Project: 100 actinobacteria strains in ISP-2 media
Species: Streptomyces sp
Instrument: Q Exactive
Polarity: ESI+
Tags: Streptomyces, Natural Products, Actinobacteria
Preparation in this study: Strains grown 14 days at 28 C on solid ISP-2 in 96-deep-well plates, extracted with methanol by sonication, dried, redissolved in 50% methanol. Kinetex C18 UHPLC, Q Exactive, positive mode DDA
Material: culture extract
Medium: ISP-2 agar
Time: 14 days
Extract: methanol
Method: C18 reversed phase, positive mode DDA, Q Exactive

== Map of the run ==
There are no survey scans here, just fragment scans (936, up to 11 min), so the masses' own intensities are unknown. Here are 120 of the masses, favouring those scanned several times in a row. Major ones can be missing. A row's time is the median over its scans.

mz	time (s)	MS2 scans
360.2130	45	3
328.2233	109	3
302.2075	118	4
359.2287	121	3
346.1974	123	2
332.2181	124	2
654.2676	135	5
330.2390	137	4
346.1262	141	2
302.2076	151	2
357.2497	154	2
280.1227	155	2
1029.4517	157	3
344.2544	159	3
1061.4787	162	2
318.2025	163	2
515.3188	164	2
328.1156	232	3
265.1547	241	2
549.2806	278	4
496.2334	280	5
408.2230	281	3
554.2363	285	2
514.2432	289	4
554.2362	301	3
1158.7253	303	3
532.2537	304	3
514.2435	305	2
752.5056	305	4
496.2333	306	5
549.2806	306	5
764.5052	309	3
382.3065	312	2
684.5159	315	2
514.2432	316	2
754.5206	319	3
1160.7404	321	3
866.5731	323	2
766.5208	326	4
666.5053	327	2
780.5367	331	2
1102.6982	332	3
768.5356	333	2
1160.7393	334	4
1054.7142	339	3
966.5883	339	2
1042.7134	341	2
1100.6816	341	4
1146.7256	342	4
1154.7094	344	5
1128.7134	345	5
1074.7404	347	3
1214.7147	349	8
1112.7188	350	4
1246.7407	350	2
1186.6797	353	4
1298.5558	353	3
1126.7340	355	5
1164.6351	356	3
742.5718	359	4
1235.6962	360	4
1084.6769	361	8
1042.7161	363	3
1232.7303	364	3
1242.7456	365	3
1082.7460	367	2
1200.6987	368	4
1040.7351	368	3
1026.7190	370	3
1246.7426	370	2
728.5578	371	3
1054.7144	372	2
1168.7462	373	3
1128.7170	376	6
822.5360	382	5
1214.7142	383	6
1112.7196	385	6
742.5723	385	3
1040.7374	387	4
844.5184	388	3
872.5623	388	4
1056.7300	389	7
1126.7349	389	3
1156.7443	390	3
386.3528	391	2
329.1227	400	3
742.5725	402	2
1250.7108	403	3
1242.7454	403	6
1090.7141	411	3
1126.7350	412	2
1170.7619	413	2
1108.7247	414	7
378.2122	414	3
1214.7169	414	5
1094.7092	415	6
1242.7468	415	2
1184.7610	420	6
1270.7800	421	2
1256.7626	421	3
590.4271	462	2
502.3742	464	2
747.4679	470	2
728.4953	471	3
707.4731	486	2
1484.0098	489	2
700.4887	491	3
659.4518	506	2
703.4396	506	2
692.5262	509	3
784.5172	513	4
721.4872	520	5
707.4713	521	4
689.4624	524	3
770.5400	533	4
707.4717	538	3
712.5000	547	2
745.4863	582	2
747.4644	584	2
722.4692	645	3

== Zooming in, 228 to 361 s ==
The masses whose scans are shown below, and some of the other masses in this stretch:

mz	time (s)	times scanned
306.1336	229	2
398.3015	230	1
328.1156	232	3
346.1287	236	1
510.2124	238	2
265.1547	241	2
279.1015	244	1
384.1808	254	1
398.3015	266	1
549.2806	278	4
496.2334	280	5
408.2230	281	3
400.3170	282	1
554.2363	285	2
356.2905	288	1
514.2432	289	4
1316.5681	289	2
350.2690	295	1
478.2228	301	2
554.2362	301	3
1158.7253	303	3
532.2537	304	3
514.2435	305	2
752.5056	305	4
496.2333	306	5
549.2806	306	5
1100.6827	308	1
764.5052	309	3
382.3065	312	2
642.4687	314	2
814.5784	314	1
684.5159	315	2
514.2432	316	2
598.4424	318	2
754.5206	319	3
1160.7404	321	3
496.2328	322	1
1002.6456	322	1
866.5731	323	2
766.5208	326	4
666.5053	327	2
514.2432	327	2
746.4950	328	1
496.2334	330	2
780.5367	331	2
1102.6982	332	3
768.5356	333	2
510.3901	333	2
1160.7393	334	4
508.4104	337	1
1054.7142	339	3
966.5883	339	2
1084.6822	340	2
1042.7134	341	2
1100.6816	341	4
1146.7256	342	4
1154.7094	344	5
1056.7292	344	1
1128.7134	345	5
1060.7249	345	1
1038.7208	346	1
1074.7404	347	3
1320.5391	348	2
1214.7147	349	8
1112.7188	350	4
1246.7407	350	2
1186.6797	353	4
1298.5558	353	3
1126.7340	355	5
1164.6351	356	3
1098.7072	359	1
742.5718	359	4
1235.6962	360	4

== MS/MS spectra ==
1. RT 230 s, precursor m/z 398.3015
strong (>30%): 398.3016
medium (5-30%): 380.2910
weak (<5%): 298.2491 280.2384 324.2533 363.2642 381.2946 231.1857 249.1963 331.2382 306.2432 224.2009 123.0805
Ion C21H40N3O4+, likely [M+H]+ of C21H39N3O4; structure open. Confidence 0.91.
Assigned peaks:
- m/z 249.1963 C15H25N2O+ (loss of C6H15NO3)
- m/z 280.2384 C16H30N3O+ (loss of C5H10O3)
- m/z 298.2491 C16H32N3O2+ (loss of C5H8O2)
- m/z 306.2432 C19H32NO2+ (loss of C2H8N2O2)
- m/z 324.2533 C19H34NO3+ (loss of C2H6N2O)
- m/z 331.2382 C20H31N2O2+
- m/z 363.2642 C21H35N2O3+ (loss of H2O + NH3)
- m/z 380.2910 C21H38N3O3+ (loss of H2O)
- m/z 398.3016 C21H40N3O4+ precursor

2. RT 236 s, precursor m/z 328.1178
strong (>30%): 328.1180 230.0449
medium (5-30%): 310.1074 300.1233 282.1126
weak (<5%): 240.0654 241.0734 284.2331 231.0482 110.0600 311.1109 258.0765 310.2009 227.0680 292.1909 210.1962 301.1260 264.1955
Ion formula C18H18NO5+; adduct and structure open. Confidence 0.92.
Assigned peaks:
- m/z 110.0600 C6H8NO+
- m/z 230.0449 C12H8NO4+ (loss of C6H10O)
- m/z 240.0654 C14H10NO3+ (loss of C4H8O2)
- m/z 258.0765 C14H12NO4+ (loss of C4H6O)
- m/z 282.1126 C17H16NO3+ (loss of CH2O2)
- m/z 300.1233 C17H18NO4+ (loss of CO)
- m/z 310.1074 C18H16NO4+ (loss of H2O)
- m/z 328.1180 C18H18NO5+ precursor

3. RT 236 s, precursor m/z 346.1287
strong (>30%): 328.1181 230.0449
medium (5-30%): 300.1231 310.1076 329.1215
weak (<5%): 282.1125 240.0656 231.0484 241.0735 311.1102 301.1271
Ion C18H20NO6+, likely [M+H]+ of C18H19NO6; structure open. Confidence 0.98.
Assigned peaks:
- m/z 230.0449 C12H8NO4+ (loss of C6H12O2)
- m/z 300.1231 C17H18NO4+ (loss of CH2O2)
- m/z 310.1076 C18H16NO4+ (loss of 2 H2O)
- m/z 328.1181 C18H18NO5+ (loss of H2O)
Ranked candidates for C18H19NO6 [M+H]+:
- 12% Cc1cc2c(c(C(=O)C(C)CC(C)C(=O)O)c1O)C(=O)C=C(N)C2=O (in silico)
- 88% something else

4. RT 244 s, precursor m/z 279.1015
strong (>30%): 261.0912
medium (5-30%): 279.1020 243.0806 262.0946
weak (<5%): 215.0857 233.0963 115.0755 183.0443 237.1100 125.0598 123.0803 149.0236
Ion formula C18H15O3+; adduct and structure open. Confidence 1.00.
Assigned peaks:
- m/z 215.0857 C17H11+ (loss of CH2O2 + H2O)
- m/z 233.0963 C17H13O+ (loss of CH2O2)
- m/z 243.0806 C18H11O+ (loss of 2 H2O)
- m/z 261.0912 C18H13O2+ (loss of H2O)
- m/z 279.1020 C18H15O3+ precursor

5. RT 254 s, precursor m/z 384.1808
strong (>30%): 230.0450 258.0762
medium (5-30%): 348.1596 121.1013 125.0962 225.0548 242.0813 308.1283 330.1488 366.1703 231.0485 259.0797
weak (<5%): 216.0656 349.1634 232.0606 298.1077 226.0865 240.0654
Ion formula C22H26NO5+; adduct and structure open. Confidence 1.00.
Assigned peaks:
- m/z 121.1013 C9H13+
- m/z 125.0962 C8H13O+
- m/z 216.0656 C12H10NO3+ (loss of C10H16O2)
- m/z 225.0548 C14H9O3+ (loss of C8H17NO2)
- m/z 230.0450 C12H8NO4+ (loss of C10H18O)
- m/z 232.0606 C12H10NO4+ (loss of C10H16O)
- m/z 242.0813 C14H12NO3+ (loss of C8H14O2)
- m/z 258.0762 C14H12NO4+ (loss of C8H14O)
- m/z 308.1283 C19H18NO3+ (loss of C3H8O2)
- m/z 330.1488 C22H20NO2+ (loss of 3 H2O)
- m/z 348.1596 C22H22NO3+ (loss of 2 H2O)
- m/z 366.1703 C22H24NO4+ (loss of H2O)

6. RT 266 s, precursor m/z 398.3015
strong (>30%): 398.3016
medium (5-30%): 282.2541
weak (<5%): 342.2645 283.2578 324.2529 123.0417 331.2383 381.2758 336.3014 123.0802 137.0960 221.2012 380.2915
Best ion formula, uncertain: C21H40N3O4+. Confidence 0.65.
Assigned peaks:
- m/z 282.2541 C16H32N3O+ (loss of C5H8O3)
- m/z 324.2529 C19H34NO3+ (loss of C2H6N2O)
- m/z 331.2383 C20H31N2O2+
- m/z 342.2645 C19H36NO4+ (loss of C2H4N2)
- m/z 381.2758 C21H37N2O4+ (loss of NH3)
- m/z 398.3016 C21H40N3O4+ precursor

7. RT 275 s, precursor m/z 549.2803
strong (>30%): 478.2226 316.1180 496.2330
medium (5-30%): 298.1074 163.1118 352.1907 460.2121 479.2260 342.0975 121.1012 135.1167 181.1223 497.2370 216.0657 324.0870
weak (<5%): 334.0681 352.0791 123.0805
Ion C28H41N2O9+, likely [M+NH4]+ of C28H37NO9; structure open. Confidence 0.97.
Assigned peaks:
- m/z 121.1012 C9H13+
- m/z 123.0805 C8H11O+
- m/z 135.1167 C10H15+
- m/z 163.1118 C11H15O+
- m/z 181.1223 C11H17O2+
- m/z 216.0657 C12H10NO3+
- m/z 298.1074 C17H16NO4+
- m/z 316.1180 C17H18NO5+
- m/z 352.1907 C22H26NO3+ (loss of C6H15NO6)
- m/z 460.2121 C28H30NO5+
- m/z 478.2226 C28H32NO6+
- m/z 496.2330 C28H34NO7+ (loss of 2 H2O + NH3)

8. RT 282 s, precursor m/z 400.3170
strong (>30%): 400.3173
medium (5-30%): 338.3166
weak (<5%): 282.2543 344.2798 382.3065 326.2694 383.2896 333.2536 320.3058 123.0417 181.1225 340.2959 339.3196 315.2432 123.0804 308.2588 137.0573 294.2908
Best ion formula, uncertain: C21H42N3O4+. Confidence 0.51.
Assigned peaks:
- m/z 123.0804 C8H11O+
- m/z 181.1225 C11H17O2+
- m/z 282.2543 C16H32N3O+ (loss of C5H10O3)
- m/z 294.2908 C18H36N3+ (loss of C3H6O4)
- m/z 308.2588 C19H34NO2+ (loss of C2H8N2O2)
- m/z 315.2432 C20H31N2O+
- m/z 320.3058 C20H38N3+ (loss of CH4O4)
- m/z 326.2694 C19H36NO3+ (loss of C2H6N2O)
- m/z 333.2536 C20H33N2O2+
- m/z 338.3166 C20H40N3O+ (loss of CH2O3)
- m/z 340.2959 C19H38N3O2+ (loss of C2H4O2)
- m/z 344.2798 C19H38NO4+ (loss of C2H4N2)
- m/z 382.3065 C21H40N3O3+ (loss of H2O)
- m/z 383.2896 C21H39N2O4+ (loss of NH3)
- m/z 400.3173 C21H42N3O4+ precursor

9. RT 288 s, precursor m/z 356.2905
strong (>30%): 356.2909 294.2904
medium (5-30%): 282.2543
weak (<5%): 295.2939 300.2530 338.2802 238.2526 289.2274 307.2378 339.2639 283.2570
Ion C19H38N3O3+, likely [M+H]+ of C19H37N3O3; structure open. Confidence 0.89.
Assigned peaks:
- m/z 282.2543 C16H32N3O+ (loss of C3H6O2)
- m/z 294.2904 C18H36N3+ (loss of CH2O3)
- m/z 300.2530 C17H34NO3+ (loss of C2H4N2)
- m/z 338.2802 C19H36N3O2+ (loss of H2O)
- m/z 356.2909 C19H38N3O3+ precursor

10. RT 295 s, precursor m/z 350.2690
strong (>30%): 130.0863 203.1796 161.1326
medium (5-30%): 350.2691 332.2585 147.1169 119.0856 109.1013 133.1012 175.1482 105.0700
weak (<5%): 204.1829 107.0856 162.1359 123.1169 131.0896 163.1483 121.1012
Ion formula C21H36NO3+; adduct and structure open. Confidence 0.99.
Assigned peaks:
- m/z 105.0700 C8H9+
- m/z 107.0856 C8H11+
- m/z 109.1013 C8H13+
- m/z 119.0856 C9H11+
- m/z 130.0863 C6H12NO2+
- m/z 133.1012 C10H13+
- m/z 147.1169 C11H15+
- m/z 161.1326 C12H17+ (loss of C9H19NO3)
- m/z 175.1482 C13H19+ (loss of C8H17NO3)
- m/z 203.1796 C15H23+ (loss of C6H13NO3)
- m/z 332.2585 C21H34NO2+ (loss of H2O)
- m/z 350.2691 C21H36NO3+ precursor

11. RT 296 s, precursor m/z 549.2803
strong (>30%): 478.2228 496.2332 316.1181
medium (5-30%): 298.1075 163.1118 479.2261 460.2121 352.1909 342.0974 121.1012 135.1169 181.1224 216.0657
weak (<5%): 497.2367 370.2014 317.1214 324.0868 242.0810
Ion C28H41N2O9+, likely [M+NH4]+ of C28H37NO9; structure open. Confidence 0.97.
Assigned peaks:
- m/z 121.1012 C9H13+
- m/z 135.1169 C10H15+
- m/z 163.1118 C11H15O+
- m/z 181.1224 C11H17O2+
- m/z 216.0657 C12H10NO3+
- m/z 298.1075 C17H16NO4+
- m/z 316.1181 C17H18NO5+
- m/z 352.1909 C22H26NO3+ (loss of C6H15NO6)
- m/z 460.2121 C28H30NO5+
- m/z 478.2228 C28H32NO6+
- m/z 496.2332 C28H34NO7+ (loss of 2 H2O + NH3)

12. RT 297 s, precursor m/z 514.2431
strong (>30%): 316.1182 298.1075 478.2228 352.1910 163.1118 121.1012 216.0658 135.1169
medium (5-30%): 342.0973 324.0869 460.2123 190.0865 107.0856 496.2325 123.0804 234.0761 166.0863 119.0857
Ion C28H36NO8+, likely [M+H]+ of C28H35NO8; structure open. Confidence 0.96.
Assigned peaks:
- m/z 107.0856 C8H11+
- m/z 119.0857 C9H11+
- m/z 121.1012 C9H13+
- m/z 123.0804 C8H11O+
- m/z 135.1169 C10H15+
- m/z 163.1118 C11H15O+
- m/z 166.0863 C9H12NO2+
- m/z 190.0865 C11H12NO2+
- m/z 216.0658 C12H10NO3+
- m/z 234.0761 C12H12NO4+
- m/z 298.1075 C17H16NO4+
- m/z 316.1182 C17H18NO5+ (loss of C11H18O3)
- m/z 324.0869 C18H14NO5+ (loss of C10H22O3)
- m/z 342.0973 C18H16NO6+ (loss of C10H20O2)
- m/z 352.1910 C22H26NO3+ (loss of C6H10O5)
- m/z 460.2123 C28H30NO5+ (loss of 3 H2O)
- m/z 478.2228 C28H32NO6+ (loss of 2 H2O)
- m/z 496.2325 C28H34NO7+ (loss of H2O)
Ranked candidates for C28H35NO8 [M+H]+:
- 10% CCC1C=CC(O)C(C)OC(=O)C(C)=CCC(=O)Nc2cc(O)cc3c2OC2(CC1)CC(=O)C(C)C3O2
- 4% CCC1C=CC(C(C)O)OC(=O)C(C)=CCC(=O)Nc2cc(O)cc3c2OC2(CC1)CC(=O)C(C)C3O2
- 86% something else

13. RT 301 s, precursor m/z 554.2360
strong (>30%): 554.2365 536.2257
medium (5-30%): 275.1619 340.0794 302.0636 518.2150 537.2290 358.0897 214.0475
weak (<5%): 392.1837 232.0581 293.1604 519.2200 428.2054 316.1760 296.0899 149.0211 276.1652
Appears at about the same time as scan 11, and together they fit one molecule, C28H37NO9, as [M+NH4]+ there and [M+Na]+ here. That would make the ion C28H37NNaO9+.
Assigned peaks:
- m/z 214.0475 C10H9NNaO3+
- m/z 232.0581 C10H11NNaO4+
- m/z 275.1619 C15H24NaO3+
- m/z 293.1604 C13H25O7+
- m/z 302.0636 C13H13NNaO6+
- m/z 340.0794 C16H15NNaO6+
- m/z 358.0897 C16H17NNaO7+ (loss of C12H20O2)
- m/z 392.1837 C22H27NNaO4+ (loss of C6H10O5)
- m/z 536.2257 C28H35NNaO8+ (loss of H2O)
- m/z 554.2365 C28H37NNaO9+ precursor

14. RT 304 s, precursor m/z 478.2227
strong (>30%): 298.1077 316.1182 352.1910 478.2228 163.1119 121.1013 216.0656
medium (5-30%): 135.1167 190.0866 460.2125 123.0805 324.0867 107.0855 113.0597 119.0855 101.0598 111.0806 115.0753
Ion formula C28H32NO6+; adduct and structure open. Confidence 0.97.
Assigned peaks:
- m/z 101.0598 C5H9O2+
- m/z 107.0855 C8H11+
- m/z 111.0806 C7H11O+
- m/z 113.0597 C6H9O2+
- m/z 115.0753 C6H11O2+
- m/z 119.0855 C9H11+
- m/z 121.1013 C9H13+
- m/z 123.0805 C8H11O+
- m/z 135.1167 C10H15+
- m/z 163.1119 C11H15O+
- m/z 190.0866 C11H12NO2+
- m/z 216.0656 C12H10NO3+
- m/z 298.1077 C17H16NO4+ (loss of C11H16O2)
- m/z 316.1182 C17H18NO5+ (loss of C11H14O)
- m/z 324.0867 C18H14NO5+ (loss of C10H18O)
- m/z 352.1910 C22H26NO3+ (loss of C6H6O3)
- m/z 460.2125 C28H30NO5+ (loss of H2O)
- m/z 478.2228 C28H32NO6+ precursor

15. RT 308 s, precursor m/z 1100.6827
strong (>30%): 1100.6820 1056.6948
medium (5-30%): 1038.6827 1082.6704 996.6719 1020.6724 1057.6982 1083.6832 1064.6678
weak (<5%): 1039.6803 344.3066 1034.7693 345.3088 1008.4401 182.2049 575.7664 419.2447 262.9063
Losses from the precursor: H2O to 1082.6704, CO2 to 1056.6948. No formula scored well. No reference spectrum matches.

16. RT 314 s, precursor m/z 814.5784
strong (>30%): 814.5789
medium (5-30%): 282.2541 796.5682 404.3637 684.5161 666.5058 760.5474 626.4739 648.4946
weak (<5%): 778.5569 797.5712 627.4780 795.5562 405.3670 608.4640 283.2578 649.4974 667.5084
Losses from the precursor: H2O to 796.5682, 2 H2O to 778.5569, 3 H2O to 760.5474. No formula scored well. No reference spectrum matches.

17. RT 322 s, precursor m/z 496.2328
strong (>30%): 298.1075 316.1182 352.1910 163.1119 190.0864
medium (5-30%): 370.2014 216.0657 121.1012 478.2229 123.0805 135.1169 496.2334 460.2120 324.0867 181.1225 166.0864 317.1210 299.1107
Ion formula C28H34NO7+; adduct and structure open. Confidence 0.98.
Assigned peaks:
- m/z 121.1012 C9H13+
- m/z 123.0805 C8H11O+
- m/z 135.1169 C10H15+
- m/z 163.1119 C11H15O+
- m/z 166.0864 C9H12NO2+
- m/z 181.1225 C11H17O2+
- m/z 190.0864 C11H12NO2+
- m/z 216.0657 C12H10NO3+
- m/z 298.1075 C17H16NO4+ (loss of C11H18O3)
- m/z 316.1182 C17H18NO5+ (loss of C11H16O2)
- m/z 324.0867 C18H14NO5+ (loss of C10H20O2)
- m/z 352.1910 C22H26NO3+ (loss of C6H8O4)
- m/z 370.2014 C22H28NO4+ (loss of C6H6O3)
- m/z 460.2120 C28H30NO5+ (loss of 2 H2O)
- m/z 478.2229 C28H32NO6+ (loss of H2O)
- m/z 496.2334 C28H34NO7+ precursor

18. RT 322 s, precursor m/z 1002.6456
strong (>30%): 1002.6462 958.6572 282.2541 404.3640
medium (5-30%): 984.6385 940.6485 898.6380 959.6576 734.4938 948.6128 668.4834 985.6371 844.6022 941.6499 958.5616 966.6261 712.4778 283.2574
Losses from the precursor: H2O to 984.6385, CO2 to 958.6572. No formula scored well. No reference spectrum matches.

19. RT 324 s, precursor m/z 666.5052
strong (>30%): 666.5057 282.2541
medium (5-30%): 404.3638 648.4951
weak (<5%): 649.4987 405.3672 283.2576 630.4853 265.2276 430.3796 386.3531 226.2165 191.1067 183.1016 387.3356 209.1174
Formula only (level 4): ion C37H68N3O7+; adduct uncertain.
Assigned peaks:
- m/z 282.2541 C16H32N3O+
- m/z 404.3638 C25H46N3O+
- m/z 630.4853 C37H64N3O5+ (loss of 2 H2O)
- m/z 648.4951 C37H66N3O6+ (loss of H2O)
- m/z 666.5057 C37H68N3O7+ precursor

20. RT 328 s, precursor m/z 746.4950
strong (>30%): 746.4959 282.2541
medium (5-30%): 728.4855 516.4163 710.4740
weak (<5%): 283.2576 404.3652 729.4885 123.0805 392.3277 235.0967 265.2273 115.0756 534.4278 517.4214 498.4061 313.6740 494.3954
Losses from the precursor: H2O to 728.4855, 2 H2O to 710.4740. Ranked ion formulas (unconfirmed): C41H68N3O9+ 0.36. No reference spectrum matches.

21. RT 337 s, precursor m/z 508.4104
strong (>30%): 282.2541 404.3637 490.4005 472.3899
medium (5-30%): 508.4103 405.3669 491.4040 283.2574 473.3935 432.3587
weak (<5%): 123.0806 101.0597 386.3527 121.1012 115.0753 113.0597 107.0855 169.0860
Best ion formula, uncertain: C29H54N3O4+. Confidence 0.89.
Assigned peaks:
- m/z 123.0806 C8H11O+
- m/z 282.2541 C16H32N3O+
- m/z 404.3637 C25H46N3O+ (loss of C4H8O3)
- m/z 432.3587 C26H46N3O2+ (loss of C3H8O2)
- m/z 472.3899 C29H50N3O2+ (loss of 2 H2O)
- m/z 490.4005 C29H52N3O3+ (loss of H2O)
- m/z 508.4103 C29H54N3O4+ precursor

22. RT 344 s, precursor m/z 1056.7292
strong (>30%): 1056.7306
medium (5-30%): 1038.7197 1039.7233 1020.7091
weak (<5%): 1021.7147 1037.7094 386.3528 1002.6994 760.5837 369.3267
Tentatively Amycin B, CNC(=N)NCCCC=CCCCC(C)CC(C)C1OC(=O)C(C)C(O)C=CC(C)C(O)CC(O)C(C)C(O)CCC(C)C(O)CC2(O)OC(CC(O)CC(O)CC(O)C(C)C(O)C=CC=CC1C)CC(O)C2O or a related isomer (C56H101N3O15, [M+H]+). Confidence 0.51.
Assigned peaks:
- m/z 1020.7091 C56H98N3O13+ (loss of 2 H2O)
- m/z 1038.7197 C56H100N3O14+ (loss of H2O)
- m/z 1056.7306 C56H102N3O15+ precursor
Ranked candidates for C56H101N3O15 [M+H]+:
- 18% Amycin B, CNC(=N)NCCCC=CCCCC(C)CC(C)C1OC(=O)C(C)C(O)C=CC(C)C(O)CC(O)C(C)C(O)CCC(C)C(O)CC2(O)OC(CC(O)CC(O)CC(O)C(C)C(O)C=CC=CC1C)CC(O)C2O
- 4% CN=C(N)NCCCC=CCCCC(C)CC(C)C1OC(=O)C(C)C(O)C=CC(C)C(O)C(C)C(O)C(C)C(O)CCCC(O)CC2(O)OC(CC(O)CC(O)CC(O)C(C)C(O)C=CC=CC1C)CC(O)C2O
- 78% something else

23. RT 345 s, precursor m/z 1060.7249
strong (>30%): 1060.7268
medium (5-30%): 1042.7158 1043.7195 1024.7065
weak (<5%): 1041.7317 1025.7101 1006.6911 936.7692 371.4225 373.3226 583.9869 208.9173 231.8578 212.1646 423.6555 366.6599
Losses from the precursor: H2O to 1042.7158, 2 H2O to 1024.7065. No formula scored well. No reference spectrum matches.

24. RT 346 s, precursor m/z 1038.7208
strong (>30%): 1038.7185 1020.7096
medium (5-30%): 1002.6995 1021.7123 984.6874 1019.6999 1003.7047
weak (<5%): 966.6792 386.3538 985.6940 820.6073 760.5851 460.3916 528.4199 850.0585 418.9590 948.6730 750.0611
Comes out with scan 22, and the two masses fit one molecule, C56H101N3O15, as [M+H]+ there and [M+H-H2O]+ here. The ion is then C56H100N3O14+.
Assigned peaks:
- m/z 386.3538 C25H44N3+
- m/z 966.6792 C56H92N3O10+
- m/z 984.6874 C56H94N3O11+ (loss of 3 H2O)
- m/z 985.6940 C53H97N2O14+ (loss of C3H3N)
- m/z 1002.6995 C56H96N3O12+ (loss of 2 H2O)
- m/z 1019.6999 C56H97N3O13+•
- m/z 1020.7096 C56H98N3O13+ (loss of H2O)
- m/z 1038.7185 C56H100N3O14+ precursor

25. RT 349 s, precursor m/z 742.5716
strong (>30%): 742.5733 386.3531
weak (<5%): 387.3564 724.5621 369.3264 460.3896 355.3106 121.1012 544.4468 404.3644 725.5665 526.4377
Ranked ion formulas (unconfirmed): C44H76N3O6+ 0.17. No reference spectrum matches.

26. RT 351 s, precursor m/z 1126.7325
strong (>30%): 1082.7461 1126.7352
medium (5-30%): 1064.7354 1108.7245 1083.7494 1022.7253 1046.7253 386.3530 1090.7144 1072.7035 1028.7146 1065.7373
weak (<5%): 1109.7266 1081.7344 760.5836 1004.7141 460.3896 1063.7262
Best ion formula, uncertain: C59H102N3O17+. What was isolated is the M+2 isotope of that ion.

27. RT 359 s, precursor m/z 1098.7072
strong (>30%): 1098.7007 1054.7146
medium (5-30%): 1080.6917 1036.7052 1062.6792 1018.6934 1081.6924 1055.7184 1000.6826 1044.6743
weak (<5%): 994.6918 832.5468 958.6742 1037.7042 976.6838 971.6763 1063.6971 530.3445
Losses from the precursor: CO2 to 1054.7146, 3 H2O to 1044.6743. No formula scored well. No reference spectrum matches.

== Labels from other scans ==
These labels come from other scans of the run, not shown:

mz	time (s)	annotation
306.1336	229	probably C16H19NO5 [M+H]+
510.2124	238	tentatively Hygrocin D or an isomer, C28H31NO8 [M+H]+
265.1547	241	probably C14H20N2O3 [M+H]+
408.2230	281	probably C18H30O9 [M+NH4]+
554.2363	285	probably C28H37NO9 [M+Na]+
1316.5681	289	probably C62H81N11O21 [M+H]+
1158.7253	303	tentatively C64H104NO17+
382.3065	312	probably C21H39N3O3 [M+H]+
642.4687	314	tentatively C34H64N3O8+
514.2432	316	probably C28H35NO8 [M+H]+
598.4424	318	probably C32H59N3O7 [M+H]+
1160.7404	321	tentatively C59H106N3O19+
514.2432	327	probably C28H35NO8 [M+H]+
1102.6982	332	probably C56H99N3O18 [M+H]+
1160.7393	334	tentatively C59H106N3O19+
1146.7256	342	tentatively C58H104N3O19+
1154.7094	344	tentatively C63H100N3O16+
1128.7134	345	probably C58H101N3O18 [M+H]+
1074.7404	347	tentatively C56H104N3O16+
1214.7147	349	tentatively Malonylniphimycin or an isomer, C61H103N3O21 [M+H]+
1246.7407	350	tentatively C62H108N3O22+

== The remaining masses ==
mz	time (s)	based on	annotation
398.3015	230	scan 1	probably C21H39N3O4 [M+H]+
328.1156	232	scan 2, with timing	C18H18NO5+, though it may just be [M+Na]+ of the molecule that gives 306.1336 (C16H19NO5)
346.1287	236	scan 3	probably C18H19NO6 [M+H]+
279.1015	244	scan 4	C18H15O3+
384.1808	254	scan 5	C22H26NO5+
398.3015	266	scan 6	tentatively C21H40N3O4+
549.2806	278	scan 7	probably C28H37NO9 [M+NH4]+
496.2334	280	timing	probably [M+H-2H2O]+ of the molecule that gives 549.2806 (C28H37NO9)
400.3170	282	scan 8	tentatively C21H42N3O4+
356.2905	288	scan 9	probably C19H37N3O3 [M+H]+
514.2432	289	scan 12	probably C28H35NO8 [M+H]+
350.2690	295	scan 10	C21H36NO3+
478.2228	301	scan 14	C28H32NO6+
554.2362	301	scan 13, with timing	probably [M+Na]+ of the molecule that gives 549.2806 (C28H37NO9)
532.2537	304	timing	probably [M+H]+ of the molecule that gives 549.2806 (C28H37NO9)
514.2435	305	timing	probably [M+H-H2O]+ of the molecule that gives 549.2806 (C28H37NO9)
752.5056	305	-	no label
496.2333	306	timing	probably [M+H-2H2O]+ of the molecule that gives 549.2806 (C28H37NO9)
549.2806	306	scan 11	probably C28H37NO9 [M+NH4]+
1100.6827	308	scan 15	no label
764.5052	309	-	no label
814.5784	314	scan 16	no label
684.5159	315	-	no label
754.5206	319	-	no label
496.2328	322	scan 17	C28H34NO7+
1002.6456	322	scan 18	no label
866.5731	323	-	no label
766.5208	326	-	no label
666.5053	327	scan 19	C37H68N3O7+
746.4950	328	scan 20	no label
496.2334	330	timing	probably [M+H-H2O]+ of the molecule that gives 514.2432 (C28H35NO8)
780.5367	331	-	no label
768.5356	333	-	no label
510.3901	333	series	probably a PEG-type polymer or detergent, one of a series 44.026 Da apart in neutral mass
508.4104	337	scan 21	tentatively C29H54N3O4+
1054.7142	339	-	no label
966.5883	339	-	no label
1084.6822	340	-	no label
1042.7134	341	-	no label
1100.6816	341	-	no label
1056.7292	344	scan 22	tentatively Amycin B or an isomer, C56H101N3O15 [M+H]+
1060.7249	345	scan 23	no label
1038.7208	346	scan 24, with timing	probably [M+H-H2O]+ of the molecule that gives 1056.7292 (tentatively Amycin B or an isomer)
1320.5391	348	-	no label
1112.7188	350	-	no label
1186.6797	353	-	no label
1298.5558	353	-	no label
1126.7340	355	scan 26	perhaps an isotope peak of C59H102N3O17+
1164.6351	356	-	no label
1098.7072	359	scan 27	no label
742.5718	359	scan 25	no label
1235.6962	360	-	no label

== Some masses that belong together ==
- At 278 s, 2 masses probably come from one molecule, C28H37NO9: 549.2806 [M+NH4]+ and 496.2334 [M+H-2H2O]+.
- At 306 s, 5 masses probably come from one molecule, C28H37NO9: 549.2806 [M+NH4]+, 532.2537 [M+H]+, 554.2362 [M+Na]+, 514.2435 [M+H-H2O]+ and 496.2333 [M+H-2H2O]+.
- At 327 s, 2 masses probably come from one molecule, C28H35NO8: 514.2432 [M+H]+ and 496.2334 [M+H-H2O]+.
- At 344 s, 2 masses probably come from one molecule, tentatively Amycin B or an isomer (C56H101N3O15): 1056.7292 [M+H]+ and 1038.7208 [M+H-H2O]+.